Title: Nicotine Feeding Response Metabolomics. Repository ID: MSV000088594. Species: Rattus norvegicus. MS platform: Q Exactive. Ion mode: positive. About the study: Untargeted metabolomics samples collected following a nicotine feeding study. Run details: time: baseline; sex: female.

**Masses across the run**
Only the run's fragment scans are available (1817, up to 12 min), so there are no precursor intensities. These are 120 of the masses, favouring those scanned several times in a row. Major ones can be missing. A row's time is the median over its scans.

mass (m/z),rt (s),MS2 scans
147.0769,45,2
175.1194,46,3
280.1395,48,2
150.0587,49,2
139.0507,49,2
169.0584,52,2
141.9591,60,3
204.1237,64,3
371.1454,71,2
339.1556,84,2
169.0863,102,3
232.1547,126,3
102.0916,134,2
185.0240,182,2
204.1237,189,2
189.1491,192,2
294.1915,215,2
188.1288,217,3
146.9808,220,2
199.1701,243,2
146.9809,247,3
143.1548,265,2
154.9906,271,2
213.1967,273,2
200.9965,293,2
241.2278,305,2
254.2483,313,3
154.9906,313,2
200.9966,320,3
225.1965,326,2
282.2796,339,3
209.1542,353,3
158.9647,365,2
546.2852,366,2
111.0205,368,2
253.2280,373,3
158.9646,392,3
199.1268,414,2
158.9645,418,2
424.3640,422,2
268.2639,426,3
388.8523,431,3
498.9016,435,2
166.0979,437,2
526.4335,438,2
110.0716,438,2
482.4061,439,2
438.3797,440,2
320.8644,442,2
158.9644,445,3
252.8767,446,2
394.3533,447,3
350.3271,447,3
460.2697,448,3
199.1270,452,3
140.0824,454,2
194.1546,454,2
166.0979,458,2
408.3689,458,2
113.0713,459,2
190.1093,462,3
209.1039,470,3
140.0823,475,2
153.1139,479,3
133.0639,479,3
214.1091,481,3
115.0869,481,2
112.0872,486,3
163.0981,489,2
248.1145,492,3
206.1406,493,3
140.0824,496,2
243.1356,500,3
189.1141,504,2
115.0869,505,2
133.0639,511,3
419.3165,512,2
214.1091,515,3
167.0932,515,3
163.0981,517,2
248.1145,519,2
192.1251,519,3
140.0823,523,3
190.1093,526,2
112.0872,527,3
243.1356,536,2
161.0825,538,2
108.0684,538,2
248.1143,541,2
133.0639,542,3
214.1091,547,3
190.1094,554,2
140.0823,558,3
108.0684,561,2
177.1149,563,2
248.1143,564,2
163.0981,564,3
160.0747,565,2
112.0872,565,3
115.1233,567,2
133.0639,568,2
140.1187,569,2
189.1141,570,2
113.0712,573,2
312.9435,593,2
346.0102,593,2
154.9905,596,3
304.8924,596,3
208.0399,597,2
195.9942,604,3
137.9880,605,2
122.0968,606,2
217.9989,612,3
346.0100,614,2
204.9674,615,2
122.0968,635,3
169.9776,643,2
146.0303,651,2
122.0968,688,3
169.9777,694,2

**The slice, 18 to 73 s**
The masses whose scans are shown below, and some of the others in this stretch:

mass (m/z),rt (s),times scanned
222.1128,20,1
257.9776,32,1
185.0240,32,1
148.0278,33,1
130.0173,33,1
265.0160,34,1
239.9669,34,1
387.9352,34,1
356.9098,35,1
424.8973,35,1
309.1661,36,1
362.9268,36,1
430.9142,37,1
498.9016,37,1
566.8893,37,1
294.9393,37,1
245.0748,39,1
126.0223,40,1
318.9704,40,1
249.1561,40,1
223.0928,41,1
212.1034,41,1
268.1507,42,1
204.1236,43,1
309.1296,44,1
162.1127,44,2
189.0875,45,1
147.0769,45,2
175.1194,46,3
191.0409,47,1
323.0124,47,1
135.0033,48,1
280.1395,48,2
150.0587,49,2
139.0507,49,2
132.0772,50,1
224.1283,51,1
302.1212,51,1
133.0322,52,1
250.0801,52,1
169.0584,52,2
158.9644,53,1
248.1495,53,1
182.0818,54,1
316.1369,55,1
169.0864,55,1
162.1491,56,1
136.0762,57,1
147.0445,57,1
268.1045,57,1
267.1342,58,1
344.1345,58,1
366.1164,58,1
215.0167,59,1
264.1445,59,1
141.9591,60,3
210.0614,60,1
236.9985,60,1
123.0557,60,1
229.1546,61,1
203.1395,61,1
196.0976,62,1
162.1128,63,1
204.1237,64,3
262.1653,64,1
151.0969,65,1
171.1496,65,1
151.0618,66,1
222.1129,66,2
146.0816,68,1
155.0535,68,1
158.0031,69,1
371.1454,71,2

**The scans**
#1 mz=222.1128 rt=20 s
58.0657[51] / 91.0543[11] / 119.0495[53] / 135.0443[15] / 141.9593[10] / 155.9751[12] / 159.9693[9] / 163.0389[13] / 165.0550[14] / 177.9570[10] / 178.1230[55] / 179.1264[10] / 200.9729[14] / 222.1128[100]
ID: Ion formula C12H16NO3+; adduct and structure open.

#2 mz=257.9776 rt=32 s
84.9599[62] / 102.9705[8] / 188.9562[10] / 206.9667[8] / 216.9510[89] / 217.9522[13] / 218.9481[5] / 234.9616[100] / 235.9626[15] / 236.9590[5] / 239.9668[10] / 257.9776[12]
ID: Likely inorganic or metal-containing ion.

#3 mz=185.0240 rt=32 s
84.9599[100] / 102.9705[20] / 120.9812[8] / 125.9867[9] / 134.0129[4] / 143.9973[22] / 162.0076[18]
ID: Probably not a sample metabolite as such: calcium adduct ion, CaC5H9N2O3+.

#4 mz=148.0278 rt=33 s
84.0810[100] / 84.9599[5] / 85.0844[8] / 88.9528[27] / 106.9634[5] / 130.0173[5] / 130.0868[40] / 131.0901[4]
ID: Unassigned.

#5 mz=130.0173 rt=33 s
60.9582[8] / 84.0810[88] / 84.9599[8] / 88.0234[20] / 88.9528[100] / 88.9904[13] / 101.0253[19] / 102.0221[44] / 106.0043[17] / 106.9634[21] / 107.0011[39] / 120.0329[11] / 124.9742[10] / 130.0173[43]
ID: Losses from the precursor: CO to 102.0221.

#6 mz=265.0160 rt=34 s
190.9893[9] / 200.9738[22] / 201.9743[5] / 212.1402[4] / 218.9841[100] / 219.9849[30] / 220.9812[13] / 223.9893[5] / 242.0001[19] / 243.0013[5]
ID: Likely inorganic or metal-containing ion.

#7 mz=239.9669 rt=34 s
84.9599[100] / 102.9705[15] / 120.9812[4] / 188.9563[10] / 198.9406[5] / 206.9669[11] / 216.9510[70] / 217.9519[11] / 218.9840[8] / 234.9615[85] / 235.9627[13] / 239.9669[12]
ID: Likely inorganic or metal-containing ion.

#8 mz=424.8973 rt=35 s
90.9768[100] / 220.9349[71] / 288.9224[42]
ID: Likely inorganic or metal-containing ion. A better scan would help confirm this.

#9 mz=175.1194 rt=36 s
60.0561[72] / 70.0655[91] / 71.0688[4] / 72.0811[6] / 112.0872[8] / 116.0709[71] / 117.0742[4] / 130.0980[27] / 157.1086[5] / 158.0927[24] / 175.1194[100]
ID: Putatively Arginine (C6H14N4O2, [M+H]+): N=C(N)NCCCC(N)C(=O)O. Compound class: Organic acids and derivatives > Carboxylic acids and derivatives.

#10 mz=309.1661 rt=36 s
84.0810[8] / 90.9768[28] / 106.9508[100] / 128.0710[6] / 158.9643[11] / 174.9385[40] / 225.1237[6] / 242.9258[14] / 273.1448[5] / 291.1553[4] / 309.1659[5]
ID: Ion formula C12H25N2O7+; adduct and structure open. A better scan would help confirm this. Some main peaks are unassigned, so the spectrum may be mixed.

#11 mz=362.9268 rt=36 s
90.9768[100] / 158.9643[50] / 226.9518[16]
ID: Likely salt cluster ion.

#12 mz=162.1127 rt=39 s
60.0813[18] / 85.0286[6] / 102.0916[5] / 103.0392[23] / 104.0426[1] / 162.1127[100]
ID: Ion formula C7H16NO3+; adduct and structure open.

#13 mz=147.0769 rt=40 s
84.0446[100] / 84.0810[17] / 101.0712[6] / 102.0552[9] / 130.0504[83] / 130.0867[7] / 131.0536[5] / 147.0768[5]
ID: Putatively Glutamine (C5H10N2O3, [M+H]+): NC(=O)CCC(N)C(=O)O A positional isomer or stereoisomer could give the same spectrum. Belongs to Organic acids and derivatives / Carboxylic acids and derivatives.

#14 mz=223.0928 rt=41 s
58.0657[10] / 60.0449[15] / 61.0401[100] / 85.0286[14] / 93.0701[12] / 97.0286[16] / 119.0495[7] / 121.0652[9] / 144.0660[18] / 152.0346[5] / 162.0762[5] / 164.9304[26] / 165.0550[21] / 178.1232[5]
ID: Ion C7H15N2O6+, likely [M+H]+ of C7H14N2O6; structure open. Likely class: Organooxygen compounds.
Possible structures for C7H14N2O6 [M+H]+ (probability): NC(=O)NC1OC(CO)C(O)C(O)C1O, p=49%; other, p=51%

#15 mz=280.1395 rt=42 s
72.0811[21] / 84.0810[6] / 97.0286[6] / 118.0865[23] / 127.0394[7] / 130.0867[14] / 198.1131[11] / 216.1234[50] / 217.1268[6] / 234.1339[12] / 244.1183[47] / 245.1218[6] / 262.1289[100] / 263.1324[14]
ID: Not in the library, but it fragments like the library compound (CC(C)(C)C(N)C(=O)OCC(=O)C(O)C(O)C(O)CO) offset by -14.0157 = -CH2. 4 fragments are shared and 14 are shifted. That gives C11H21NO7 ([M+H]+). Treat the relationship as a lead only.

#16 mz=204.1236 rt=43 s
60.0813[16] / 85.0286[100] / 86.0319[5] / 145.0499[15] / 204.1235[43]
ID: Putatively Acetylcarnitine (C9H18NO4, [M]+): C(C)(=O)OC(CC(=O)O)C[N+](C)(C)C Shorthand CAR 2:0. Belongs to Lipids and lipid-like molecules > Fatty Acyls.

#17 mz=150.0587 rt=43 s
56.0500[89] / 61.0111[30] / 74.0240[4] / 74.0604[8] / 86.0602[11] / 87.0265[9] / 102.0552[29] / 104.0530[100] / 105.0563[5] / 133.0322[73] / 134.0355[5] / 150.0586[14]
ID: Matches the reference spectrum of Methionine. Formula C5H11NO2S, ion [M+H]+, structure CSCCC(N)C(=O)O. Class: Organic acids and derivatives > Carboxylic acids and derivatives.

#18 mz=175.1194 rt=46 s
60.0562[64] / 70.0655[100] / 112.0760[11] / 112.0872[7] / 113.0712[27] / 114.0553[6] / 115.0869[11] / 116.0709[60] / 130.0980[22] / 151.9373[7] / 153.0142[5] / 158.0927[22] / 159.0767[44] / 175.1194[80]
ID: Level 3: C6H14N4O2 | [M+H]+ | Arginine or isomer | N=C(N)NCCCC(N)C(=O)O. Compound class: Organic acids and derivatives / Carboxylic acids and derivatives.

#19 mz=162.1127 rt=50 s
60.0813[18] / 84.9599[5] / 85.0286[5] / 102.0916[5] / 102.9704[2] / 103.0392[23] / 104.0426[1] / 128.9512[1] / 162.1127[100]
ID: Ion formula C7H16NO3+; adduct and structure open. Likely class: Organonitrogen compounds.

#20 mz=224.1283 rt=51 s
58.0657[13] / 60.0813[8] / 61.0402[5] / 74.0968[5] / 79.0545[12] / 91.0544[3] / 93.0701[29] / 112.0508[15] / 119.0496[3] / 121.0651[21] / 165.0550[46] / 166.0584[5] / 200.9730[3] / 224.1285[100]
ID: Ion formula C12H18NO3+; adduct and structure open.

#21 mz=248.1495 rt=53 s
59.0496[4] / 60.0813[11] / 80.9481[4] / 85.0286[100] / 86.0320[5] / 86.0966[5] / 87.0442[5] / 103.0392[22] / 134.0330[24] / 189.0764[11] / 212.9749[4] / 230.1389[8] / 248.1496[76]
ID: acylcarnitine; CAR 4:0;O; C11H21NO5; [M+H]+.

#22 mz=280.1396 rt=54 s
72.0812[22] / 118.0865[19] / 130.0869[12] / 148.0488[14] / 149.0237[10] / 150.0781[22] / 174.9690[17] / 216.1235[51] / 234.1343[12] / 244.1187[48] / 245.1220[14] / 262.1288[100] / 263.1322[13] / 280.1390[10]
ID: Ion C11H22NO7+, likely [M+H]+ of C11H21NO7; structure open. Likely class: Carboxylic acids and derivatives.
Possible structures for C11H21NO7 [M+H]+ (probability): N-(1-Deoxy-1-fructosyl)valine, CC(C)C(NCC1(O)OC(CO)C(O)C1O)C(=O)O, p=15%; CC(C)C(NCC(=O)C(O)C(O)C(O)CO)C(=O)O, p=8%; N-(1-deoxy-fructopyranos-1-yl)-valine betaine, CC(C)C(NCC1(O)OCC(O)C(O)C1O)C(=O)O, p=7%; other, p=70%

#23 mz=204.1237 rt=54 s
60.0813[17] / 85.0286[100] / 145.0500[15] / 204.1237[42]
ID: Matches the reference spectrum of Acetylcarnitine. Formula C9H18NO4, ion [M]+, structure CC(=O)OC(CC(=O)O)C[N+](C)(C)C. (Lipids and lipid-like molecules > Fatty Acyls)

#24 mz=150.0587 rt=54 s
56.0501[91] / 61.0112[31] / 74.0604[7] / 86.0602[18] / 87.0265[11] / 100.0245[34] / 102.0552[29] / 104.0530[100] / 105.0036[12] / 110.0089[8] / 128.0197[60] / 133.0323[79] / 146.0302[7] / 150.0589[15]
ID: C5H11NO2S, [M+H]+: Methionine or an isomer (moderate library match). C(CSC)C(N)C(=O)O. (Carboxylic acids and derivatives)

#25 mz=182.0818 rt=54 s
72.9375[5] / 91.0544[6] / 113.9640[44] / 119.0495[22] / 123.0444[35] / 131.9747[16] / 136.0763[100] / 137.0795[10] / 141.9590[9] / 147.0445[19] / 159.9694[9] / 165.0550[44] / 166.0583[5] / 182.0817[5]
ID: [M+H]+ of C9H11NO3: Tyrosine, NC(Cc1ccc(O)cc1)C(=O)O. Likely class: Carboxylic acids and derivatives.
Possible structures for C9H11NO3 [M+H]+ (probability): Tyrosine, NC(Cc1ccc(O)cc1)C(=O)O, p=94%; other, p=6%

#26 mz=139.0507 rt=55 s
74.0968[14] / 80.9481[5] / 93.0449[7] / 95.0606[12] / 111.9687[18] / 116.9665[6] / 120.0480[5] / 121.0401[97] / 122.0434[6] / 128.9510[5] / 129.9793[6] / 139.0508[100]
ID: Ion C6H7N2O2+, likely [M+H]+ of C6H6N2O2; structure open.
Possible structures for C6H6N2O2 [M+H]+ (probability): Urocanic acid, O=C(O)C=Cc1cnc[nH]1, p=36%; 2-aminonicotinic acid, Nc1ncccc1C(=O)O, p=14%; other, p=50%

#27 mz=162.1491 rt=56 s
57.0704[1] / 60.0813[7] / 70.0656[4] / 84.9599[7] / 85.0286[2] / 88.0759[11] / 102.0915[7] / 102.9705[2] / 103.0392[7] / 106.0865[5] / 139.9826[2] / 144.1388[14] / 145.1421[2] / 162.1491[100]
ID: Losses from the precursor: H2O to 144.1388, C4H8 to 106.0865. Ion C8H20NO2+, likely [M+H]+ of C8H19NO2; structure open.
Possible structures for C8H19NO2 [M+H]+ (probability): 2-[butyl(2-hydroxyethyl)amino]ethanol, CCCCN(CCO)CCO, p=43%; other, p=57%

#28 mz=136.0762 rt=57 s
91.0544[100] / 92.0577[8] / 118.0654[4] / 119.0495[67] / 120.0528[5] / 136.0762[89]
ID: Ion formula C8H10NO+; adduct and structure open. Possibly formed in the source.

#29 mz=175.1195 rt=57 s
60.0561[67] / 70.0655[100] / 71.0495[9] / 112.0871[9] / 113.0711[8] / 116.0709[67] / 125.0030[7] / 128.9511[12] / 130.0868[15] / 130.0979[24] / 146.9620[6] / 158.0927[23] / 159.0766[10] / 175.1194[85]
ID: Level 3: C6H14N4O2 | [M+H]+ | Arginine or isomer | N=C(N)NCCCC(N)C(=O)O. (Carboxylic acids and derivatives)

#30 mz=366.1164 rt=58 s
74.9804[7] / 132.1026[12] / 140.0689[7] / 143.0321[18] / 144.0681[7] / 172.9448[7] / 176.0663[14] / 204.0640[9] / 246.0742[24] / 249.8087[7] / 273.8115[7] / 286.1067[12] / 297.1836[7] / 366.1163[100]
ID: Losses from the precursor: C6H10O5 to 204.0640. Likely N-Fructosyl tyrosine, O=C(O)C(Cc1ccc(O)cc1)NCC1(O)OC(CO)C(O)C1O or a close isomer (C15H21NO8, [M+Na]+). Likely class: Carboxylic acids and derivatives. This ion alone may not settle the call.

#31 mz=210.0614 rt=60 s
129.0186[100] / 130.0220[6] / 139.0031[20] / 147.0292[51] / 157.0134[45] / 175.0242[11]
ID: Neutral formula C6H8O7 ([M+NH4]+); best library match Citric acid, SMILES O=C(O)CC(O)(CC(=O)O)C(=O)O. No standard was run, so an isomer is possible. (Carboxylic acids and derivatives)

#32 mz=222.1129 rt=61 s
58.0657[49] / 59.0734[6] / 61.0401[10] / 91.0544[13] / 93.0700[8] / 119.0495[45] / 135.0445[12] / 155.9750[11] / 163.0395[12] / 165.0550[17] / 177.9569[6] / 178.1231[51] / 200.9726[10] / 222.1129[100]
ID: Ion formula C12H16NO3+; adduct and structure open.

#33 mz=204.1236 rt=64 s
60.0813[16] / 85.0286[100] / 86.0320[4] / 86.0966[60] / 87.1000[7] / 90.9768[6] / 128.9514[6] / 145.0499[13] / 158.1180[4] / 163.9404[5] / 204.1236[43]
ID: Ion formula C9H18NO4+; adduct and structure open.

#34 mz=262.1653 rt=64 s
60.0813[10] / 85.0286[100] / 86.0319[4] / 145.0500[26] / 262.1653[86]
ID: Fragments are those of a acylcarnitine. Mass fits CAR 5:0;O, C12H23NO5, as [M+H]+.

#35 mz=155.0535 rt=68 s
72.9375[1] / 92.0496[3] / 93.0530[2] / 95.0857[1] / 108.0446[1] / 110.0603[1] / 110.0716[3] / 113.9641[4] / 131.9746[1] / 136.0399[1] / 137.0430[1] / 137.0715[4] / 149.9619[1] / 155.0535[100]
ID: Losses from the precursor: H2O to 137.0430. Ion formula C7H8NO3+; adduct and structure open. The selected precursor is its M+1 isotope peak.

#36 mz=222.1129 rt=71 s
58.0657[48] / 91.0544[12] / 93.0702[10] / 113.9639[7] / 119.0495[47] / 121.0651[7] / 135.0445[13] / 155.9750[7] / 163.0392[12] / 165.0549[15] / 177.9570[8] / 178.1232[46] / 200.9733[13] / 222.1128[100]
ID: Ion formula C12H16NO3+; adduct and structure open.

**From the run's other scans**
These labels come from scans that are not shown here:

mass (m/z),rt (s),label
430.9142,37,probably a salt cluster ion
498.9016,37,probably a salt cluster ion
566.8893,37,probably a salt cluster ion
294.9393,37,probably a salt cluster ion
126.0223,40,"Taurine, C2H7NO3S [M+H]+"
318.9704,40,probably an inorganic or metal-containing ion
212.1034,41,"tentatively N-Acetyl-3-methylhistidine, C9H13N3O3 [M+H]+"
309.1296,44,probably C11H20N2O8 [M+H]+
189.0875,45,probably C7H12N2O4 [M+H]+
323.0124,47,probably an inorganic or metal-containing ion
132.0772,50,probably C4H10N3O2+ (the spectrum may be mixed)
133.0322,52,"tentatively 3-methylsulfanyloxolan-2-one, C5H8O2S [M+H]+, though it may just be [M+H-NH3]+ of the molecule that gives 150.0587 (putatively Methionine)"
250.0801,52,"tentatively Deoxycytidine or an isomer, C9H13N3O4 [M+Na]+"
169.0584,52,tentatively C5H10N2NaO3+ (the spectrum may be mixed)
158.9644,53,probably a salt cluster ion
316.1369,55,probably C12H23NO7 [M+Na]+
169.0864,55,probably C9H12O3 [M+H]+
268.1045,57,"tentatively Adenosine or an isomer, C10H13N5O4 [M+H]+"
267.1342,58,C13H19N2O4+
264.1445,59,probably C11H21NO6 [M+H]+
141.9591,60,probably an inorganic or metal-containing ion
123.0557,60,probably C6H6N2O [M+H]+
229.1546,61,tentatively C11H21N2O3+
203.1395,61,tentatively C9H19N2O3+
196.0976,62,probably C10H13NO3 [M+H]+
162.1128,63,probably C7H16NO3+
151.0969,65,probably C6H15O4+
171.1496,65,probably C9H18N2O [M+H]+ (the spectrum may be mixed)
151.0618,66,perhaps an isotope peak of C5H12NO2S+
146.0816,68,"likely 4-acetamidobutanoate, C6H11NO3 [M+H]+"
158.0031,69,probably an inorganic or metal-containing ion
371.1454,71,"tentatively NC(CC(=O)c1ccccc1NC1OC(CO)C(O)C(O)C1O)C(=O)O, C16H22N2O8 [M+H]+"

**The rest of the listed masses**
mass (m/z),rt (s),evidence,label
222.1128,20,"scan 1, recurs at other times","C12H16NO3+ (perhaps background, or a peak's tail)"
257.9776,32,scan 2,probably an inorganic or metal-containing ion
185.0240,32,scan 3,probably a calcium adduct ion
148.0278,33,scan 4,unknown
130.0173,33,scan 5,unknown
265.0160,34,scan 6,probably an inorganic or metal-containing ion
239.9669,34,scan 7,probably an inorganic or metal-containing ion
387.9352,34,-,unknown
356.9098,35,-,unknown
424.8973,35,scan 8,probably an inorganic or metal-containing ion
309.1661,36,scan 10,probably C12H25N2O7+ (the spectrum may be mixed)
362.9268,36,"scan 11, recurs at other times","probably a salt cluster ion (perhaps background, or a peak's tail)"
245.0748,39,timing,probably [M+Na]+ of the molecule that gives 223.0928 (C7H14N2O6)
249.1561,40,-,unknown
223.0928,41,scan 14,probably C7H14N2O6 [M+H]+
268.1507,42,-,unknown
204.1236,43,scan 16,"putatively Acetylcarnitine, C9H18NO4 [M]+"
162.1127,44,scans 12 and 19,C7H16NO3+
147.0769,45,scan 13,"putatively Glutamine, C5H10N2O3 [M+H]+"
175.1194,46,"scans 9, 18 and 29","putatively Arginine, C6H14N4O2 [M+H]+"
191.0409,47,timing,probably [M+2Na-H]+ of the molecule that gives 147.0769 (putatively Glutamine)
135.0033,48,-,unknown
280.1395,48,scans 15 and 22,probably C11H21NO7 [M+H]+
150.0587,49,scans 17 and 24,"putatively Methionine, C5H11NO2S [M+H]+"
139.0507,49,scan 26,probably C6H6N2O2 [M+H]+
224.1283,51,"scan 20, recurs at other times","C12H18NO3+ (perhaps background, or a peak's tail)"
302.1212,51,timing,probably [M+Na]+ of the molecule that gives 280.1395 (C11H21NO7)
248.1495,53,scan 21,"CAR 4:0;O, C11H21NO5 [M+H]+"
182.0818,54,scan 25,"Tyrosine, C9H11NO3 [M+H]+"
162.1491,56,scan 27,probably C8H19NO2 [M+H]+
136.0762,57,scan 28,C8H10NO+
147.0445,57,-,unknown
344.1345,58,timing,probably [M+H]+ of the molecule that gives 366.1164 (likely N-Fructosyl tyrosine or an isomer)
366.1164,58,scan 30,"likely N-Fructosyl tyrosine or an isomer, C15H21NO8 [M+Na]+"
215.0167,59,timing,probably [M+Na]+ of the molecule that gives 210.0614 (putatively Citric acid)
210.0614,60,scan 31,"putatively Citric acid, C6H8O7 [M+NH4]+"
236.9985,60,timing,probably [M+2Na-H]+ of the molecule that gives 210.0614 (putatively Citric acid)
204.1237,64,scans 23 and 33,"putatively Acetylcarnitine, C9H18NO4 [M]+"
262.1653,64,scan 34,"CAR 5:0;O, C12H23NO5 [M+H]+"
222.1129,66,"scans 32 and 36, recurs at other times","C12H16NO3+ (perhaps background, or a peak's tail)"
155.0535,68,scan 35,perhaps an isotope peak of C7H8NO3+

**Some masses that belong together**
- At 41 s, 2 masses probably come from one molecule, C7H14N2O6: 223.0928 [M+H]+ and 245.0748 [M+Na]+.
- At 45 s, 2 masses probably come from one molecule, putatively Glutamine (C5H10N2O3): 147.0769 [M+H]+ and 191.0409 [M+2Na-H]+.
- At 48 s, 2 masses probably come from one molecule, C11H21NO7: 280.1395 [M+H]+ and 302.1212 [M+Na]+.
- At 58 s, 2 masses probably come from one molecule, likely N-Fructosyl tyrosine or an isomer (C15H21NO8): 366.1164 [M+Na]+ and 344.1345 [M+H]+.
- At 60 s, 3 masses probably come from one molecule, putatively Citric acid (C6H8O7): 210.0614 [M+NH4]+, 215.0167 [M+Na]+ and 236.9985 [M+2Na-H]+.